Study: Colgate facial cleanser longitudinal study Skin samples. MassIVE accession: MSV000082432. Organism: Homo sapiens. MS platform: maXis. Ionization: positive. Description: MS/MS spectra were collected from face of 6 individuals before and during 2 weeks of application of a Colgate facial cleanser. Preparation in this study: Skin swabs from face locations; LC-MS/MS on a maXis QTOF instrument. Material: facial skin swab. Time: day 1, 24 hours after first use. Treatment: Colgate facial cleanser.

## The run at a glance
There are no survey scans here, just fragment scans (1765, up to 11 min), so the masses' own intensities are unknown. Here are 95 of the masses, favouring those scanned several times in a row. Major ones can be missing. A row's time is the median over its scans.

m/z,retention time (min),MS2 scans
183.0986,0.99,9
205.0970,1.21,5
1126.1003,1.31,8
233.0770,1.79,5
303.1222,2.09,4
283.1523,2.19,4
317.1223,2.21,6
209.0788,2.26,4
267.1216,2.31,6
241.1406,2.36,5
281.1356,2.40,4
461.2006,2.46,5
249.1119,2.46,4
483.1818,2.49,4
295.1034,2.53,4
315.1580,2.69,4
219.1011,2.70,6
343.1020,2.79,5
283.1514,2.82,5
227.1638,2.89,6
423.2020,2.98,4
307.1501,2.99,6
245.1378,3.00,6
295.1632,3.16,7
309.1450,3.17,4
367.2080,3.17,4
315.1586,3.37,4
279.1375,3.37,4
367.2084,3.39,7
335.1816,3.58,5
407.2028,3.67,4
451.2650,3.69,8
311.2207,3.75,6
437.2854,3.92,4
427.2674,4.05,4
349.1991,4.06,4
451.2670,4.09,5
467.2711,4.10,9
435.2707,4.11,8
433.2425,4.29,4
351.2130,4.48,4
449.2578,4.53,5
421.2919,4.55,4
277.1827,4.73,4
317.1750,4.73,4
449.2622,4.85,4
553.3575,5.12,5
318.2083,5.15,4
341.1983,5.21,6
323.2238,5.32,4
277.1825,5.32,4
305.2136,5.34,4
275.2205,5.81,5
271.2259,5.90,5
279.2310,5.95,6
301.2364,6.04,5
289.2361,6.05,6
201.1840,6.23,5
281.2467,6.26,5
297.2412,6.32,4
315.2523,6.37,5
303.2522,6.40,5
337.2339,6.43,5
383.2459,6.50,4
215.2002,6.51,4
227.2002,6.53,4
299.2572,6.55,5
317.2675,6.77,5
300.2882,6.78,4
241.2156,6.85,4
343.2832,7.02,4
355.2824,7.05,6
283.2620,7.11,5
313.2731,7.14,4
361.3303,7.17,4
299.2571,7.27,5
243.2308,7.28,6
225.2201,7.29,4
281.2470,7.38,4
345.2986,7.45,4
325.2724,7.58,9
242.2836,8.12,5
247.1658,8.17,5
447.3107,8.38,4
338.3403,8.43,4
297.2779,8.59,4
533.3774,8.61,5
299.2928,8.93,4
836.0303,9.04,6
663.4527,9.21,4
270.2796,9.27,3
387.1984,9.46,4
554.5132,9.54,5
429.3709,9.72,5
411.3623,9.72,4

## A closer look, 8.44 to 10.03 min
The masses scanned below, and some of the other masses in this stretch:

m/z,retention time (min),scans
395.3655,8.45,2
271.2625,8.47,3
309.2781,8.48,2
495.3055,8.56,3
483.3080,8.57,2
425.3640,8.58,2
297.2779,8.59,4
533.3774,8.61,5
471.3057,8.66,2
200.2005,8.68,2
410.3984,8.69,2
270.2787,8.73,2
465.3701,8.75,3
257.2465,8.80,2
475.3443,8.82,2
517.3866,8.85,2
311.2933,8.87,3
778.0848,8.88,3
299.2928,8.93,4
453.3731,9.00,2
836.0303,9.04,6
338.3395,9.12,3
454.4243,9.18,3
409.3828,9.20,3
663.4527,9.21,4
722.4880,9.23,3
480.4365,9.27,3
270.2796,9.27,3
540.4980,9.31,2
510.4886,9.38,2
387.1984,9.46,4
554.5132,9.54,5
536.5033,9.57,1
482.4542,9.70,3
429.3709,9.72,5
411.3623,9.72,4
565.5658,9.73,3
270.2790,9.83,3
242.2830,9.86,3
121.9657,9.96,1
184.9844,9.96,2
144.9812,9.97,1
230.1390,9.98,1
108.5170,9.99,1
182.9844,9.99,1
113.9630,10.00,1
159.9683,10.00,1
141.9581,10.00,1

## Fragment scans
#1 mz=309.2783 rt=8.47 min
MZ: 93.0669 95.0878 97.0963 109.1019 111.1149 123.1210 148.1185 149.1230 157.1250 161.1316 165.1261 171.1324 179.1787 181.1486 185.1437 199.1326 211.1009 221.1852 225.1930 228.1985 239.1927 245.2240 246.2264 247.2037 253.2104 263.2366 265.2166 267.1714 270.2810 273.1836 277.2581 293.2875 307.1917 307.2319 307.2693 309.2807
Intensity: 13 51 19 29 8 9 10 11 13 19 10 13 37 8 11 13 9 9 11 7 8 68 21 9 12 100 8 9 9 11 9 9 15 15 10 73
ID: Assigned product ions: 263.2366 C18H31O+, 245.2240 C18H29+, 179.1787 C13H23+, 109.1019 C8H13+. The ion is C20H37O2+.

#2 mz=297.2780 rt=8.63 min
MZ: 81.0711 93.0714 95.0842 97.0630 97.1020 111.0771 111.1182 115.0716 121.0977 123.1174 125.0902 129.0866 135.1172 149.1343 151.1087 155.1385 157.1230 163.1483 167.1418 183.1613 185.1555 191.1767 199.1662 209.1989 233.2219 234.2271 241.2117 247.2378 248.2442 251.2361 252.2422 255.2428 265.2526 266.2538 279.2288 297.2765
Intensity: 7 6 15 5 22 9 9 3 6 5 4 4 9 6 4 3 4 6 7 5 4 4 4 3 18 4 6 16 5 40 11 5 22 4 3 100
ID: The ion is C19H37O2+. Class: Fatty Acyls.

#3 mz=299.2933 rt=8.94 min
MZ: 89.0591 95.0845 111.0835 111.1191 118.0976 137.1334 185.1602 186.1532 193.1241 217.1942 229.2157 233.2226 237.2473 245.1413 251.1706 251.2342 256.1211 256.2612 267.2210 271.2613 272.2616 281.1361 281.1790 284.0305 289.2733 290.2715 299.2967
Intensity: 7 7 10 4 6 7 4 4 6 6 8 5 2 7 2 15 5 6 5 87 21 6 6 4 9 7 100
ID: Ion C19H39O2+, likely [M+H]+ of C19H38O2; structure open. Class: Fatty Acyls.
Structure candidates for C19H38O2 [M+H]+, most likely first:
  Ethyl heptadecanoate, CCCCCCCCCCCCCCCCC(=O)OCC (38%)
  other (62%)

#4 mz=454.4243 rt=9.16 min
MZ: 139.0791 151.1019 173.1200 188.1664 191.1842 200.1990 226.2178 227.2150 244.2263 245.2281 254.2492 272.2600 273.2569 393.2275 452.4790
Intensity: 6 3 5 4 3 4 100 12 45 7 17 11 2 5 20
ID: Ion C28H56NO3+, likely [M+H]+ of C28H55NO3; structure open. Class: Fatty Acyls.
Structure candidates for C28H55NO3 [M+H]+, most likely first:
  CCCCCCCCCCCCCC(=O)OCCNC(=O)CCCCCCCCCCC (in silico) (16%)
  N-dodecanoyl-N-(2-hydroxyethyl)tetradecanamide, CCCCCCCCCCCCCC(=O)N(CCO)C(=O)CCCCCCCCCCC (4%)
  other (80%)

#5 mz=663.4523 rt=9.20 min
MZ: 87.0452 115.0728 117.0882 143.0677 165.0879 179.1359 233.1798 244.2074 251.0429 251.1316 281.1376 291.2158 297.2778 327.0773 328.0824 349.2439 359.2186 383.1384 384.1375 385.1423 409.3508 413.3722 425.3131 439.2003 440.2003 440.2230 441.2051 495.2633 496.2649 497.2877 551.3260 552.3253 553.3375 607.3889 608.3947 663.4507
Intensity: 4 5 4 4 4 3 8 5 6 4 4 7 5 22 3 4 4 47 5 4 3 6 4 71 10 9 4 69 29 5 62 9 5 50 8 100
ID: Formula C42H63O4P, ion [M+H]+. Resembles Tris(2,4-di-tert-butylphenyl)phosphate (CC(C)(C)c1ccc(OP(=O)(Oc2ccc(C(C)(C)C)cc2C(C)(C)C)Oc2ccc(C(C)(C)C)cc2C(C)(C)C)c(C(C)(C)C)c1) but not peak for peak; possibly an isomer. Compound class: Organic phosphoric acids and derivatives.

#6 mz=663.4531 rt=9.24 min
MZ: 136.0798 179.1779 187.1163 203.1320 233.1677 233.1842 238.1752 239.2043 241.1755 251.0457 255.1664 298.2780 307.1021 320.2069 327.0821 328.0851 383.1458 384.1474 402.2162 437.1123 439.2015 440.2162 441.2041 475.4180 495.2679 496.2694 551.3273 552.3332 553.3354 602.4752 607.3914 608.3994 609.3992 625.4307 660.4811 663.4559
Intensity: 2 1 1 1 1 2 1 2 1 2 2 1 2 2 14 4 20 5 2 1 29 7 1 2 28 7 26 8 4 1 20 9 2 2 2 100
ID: Assigned product ions: 607.3914 C38H56O4P+, 551.3273 C34H48O4P+, 495.2679 C30H40O4P+, 439.2015 C26H32O4P+. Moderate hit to Tris(2,4-di-tert-butylphenyl)phosphate, CC(C)(C)c1ccc(OP(=O)(Oc2ccc(C(C)(C)C)cc2C(C)(C)C)Oc2ccc(C(C)(C)C)cc2C(C)(C)C)c(C(C)(C)C)c1; C42H63O4P as [M+H]+. The formula is firmer than the structure.

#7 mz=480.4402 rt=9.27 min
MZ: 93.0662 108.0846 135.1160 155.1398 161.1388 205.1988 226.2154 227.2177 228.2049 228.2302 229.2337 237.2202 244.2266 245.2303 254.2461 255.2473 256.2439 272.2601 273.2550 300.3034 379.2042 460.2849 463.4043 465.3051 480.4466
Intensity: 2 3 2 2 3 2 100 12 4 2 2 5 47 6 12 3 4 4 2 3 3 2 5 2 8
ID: Fragments: 244.2266 C14H30NO2+, 226.2154 C14H28NO+. The ion is C30H58NO3+.

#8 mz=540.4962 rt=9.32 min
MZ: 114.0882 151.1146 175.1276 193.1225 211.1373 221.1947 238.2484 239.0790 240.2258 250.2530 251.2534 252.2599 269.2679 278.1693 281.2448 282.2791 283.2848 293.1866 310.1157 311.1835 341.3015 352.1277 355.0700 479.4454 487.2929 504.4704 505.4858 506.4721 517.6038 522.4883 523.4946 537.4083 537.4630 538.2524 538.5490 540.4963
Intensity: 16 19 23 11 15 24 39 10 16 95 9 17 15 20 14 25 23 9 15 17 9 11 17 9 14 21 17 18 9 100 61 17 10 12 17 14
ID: The ion is C33H66NO4+.

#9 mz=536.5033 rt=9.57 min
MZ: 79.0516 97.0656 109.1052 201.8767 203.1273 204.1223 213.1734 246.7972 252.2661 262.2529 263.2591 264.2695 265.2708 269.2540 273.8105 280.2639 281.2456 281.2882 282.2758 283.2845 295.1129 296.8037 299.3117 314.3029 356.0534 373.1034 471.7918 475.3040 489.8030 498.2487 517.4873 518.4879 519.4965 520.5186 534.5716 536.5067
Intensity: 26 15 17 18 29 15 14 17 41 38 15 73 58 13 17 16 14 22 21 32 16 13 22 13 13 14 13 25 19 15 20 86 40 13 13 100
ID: Level 3: Cer 34:2;O2 | C34H65NO3 | [M+H]+.

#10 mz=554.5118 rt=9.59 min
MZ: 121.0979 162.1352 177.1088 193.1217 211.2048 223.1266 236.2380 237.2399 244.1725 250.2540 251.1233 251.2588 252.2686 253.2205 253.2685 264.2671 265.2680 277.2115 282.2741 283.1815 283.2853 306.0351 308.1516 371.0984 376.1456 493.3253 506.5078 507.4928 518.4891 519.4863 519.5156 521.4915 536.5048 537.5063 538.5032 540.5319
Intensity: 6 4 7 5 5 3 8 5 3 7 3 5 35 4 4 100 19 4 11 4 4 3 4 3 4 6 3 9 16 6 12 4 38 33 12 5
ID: Ion C34H68NO4+, likely [M+H]+ of C34H67NO4; structure open. Class: Organooxygen compounds.

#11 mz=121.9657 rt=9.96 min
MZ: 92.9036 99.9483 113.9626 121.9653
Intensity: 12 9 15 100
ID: Reads as inorganic or metal-containing ion. This scan alone may not settle the call.

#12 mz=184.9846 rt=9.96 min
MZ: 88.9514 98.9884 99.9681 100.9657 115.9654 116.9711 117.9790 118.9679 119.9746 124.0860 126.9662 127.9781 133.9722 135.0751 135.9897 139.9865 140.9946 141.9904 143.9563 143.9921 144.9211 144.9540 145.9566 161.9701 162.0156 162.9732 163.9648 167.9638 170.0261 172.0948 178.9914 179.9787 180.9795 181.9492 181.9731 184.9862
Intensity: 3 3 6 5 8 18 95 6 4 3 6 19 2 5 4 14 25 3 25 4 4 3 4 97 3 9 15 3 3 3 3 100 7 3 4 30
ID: Reads as inorganic or metal-containing ion.

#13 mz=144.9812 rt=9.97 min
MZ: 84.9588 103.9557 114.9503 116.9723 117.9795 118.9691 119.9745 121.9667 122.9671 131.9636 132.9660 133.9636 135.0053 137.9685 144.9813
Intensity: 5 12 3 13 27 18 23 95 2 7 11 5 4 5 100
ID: Tentative composition C2H7ClO3P+. This scan alone may not settle the call. Much of the strong signal is not assigned to this ion.

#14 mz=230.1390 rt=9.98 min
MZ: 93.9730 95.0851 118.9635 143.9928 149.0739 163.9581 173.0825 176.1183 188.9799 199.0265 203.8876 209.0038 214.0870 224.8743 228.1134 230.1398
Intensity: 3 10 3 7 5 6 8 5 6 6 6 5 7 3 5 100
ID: Tentative composition C12H16N5+. Another ion of the same compound would help confirm this.

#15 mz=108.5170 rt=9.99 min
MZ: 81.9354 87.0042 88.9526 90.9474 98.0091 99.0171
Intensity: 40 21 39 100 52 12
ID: Reads as inorganic or metal-containing ion. This scan alone may not settle the call.

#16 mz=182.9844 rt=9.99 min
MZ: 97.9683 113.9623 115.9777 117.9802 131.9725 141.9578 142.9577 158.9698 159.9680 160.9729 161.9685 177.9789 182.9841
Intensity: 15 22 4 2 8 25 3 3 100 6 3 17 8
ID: Reads as inorganic or metal-containing ion.

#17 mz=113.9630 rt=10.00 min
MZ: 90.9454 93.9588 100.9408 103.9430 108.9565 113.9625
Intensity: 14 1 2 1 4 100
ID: Reads as iron adduct ion (FeC2H4NO+). This scan alone may not settle the call.

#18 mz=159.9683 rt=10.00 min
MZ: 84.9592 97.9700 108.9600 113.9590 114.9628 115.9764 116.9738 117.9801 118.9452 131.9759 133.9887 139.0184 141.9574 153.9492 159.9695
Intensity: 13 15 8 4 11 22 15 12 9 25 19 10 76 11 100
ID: Losses from the precursor: H2O to 141.9574. Tentative composition C4H2NO4S+. This scan alone may not settle the call.

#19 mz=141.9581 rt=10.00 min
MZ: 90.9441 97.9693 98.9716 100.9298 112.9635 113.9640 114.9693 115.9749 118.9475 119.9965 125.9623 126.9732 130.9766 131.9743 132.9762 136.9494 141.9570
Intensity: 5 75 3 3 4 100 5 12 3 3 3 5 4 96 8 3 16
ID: Reads as inorganic or metal-containing ion.

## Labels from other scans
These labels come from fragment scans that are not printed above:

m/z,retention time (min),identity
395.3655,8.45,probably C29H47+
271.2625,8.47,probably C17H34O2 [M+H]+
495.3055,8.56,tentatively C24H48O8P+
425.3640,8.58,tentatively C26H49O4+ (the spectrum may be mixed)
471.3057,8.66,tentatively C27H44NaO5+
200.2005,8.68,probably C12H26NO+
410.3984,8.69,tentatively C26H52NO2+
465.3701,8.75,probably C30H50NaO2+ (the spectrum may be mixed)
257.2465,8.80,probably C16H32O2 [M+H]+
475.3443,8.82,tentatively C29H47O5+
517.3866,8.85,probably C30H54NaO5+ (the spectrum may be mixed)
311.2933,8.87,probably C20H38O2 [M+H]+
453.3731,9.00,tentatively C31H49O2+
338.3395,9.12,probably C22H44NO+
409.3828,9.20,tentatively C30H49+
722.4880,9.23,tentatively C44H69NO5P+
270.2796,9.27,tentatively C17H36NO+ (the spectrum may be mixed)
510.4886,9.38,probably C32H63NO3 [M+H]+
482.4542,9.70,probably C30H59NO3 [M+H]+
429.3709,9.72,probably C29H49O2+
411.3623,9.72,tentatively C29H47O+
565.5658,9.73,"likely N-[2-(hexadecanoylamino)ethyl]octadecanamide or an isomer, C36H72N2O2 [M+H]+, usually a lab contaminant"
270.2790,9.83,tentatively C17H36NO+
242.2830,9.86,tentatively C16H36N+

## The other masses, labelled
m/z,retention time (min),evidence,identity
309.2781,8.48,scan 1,C20H37O2+
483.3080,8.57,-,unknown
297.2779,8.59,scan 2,C19H37O2+
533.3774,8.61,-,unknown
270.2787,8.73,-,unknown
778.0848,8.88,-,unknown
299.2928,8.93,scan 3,probably C19H38O2 [M+H]+
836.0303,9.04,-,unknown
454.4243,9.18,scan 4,probably C28H55NO3 [M+H]+
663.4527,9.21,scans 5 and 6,"tentatively Tris(2,4-di-tert-butylphenyl)phosphate or an isomer, C42H63O4P [M+H]+, usually a lab contaminant"
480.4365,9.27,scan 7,C30H58NO3+
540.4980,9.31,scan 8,C33H66NO4+
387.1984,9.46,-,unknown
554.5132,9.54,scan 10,probably C34H67NO4 [M+H]+
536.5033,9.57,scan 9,"Cer 34:2;O2, C34H65NO3 [M+H]+"
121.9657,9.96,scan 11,probably an inorganic or metal-containing ion
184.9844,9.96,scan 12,probably an inorganic or metal-containing ion
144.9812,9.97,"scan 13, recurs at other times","tentatively C2H7ClO3P+ (the spectrum may be mixed) (perhaps background, or a peak's tail)"
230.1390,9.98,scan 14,tentatively C12H16N5+
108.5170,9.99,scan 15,probably an inorganic or metal-containing ion
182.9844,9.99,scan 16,probably an inorganic or metal-containing ion
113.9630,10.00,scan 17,probably an iron adduct ion
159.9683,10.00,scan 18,tentatively C4H2NO4S+
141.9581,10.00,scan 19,probably an inorganic or metal-containing ion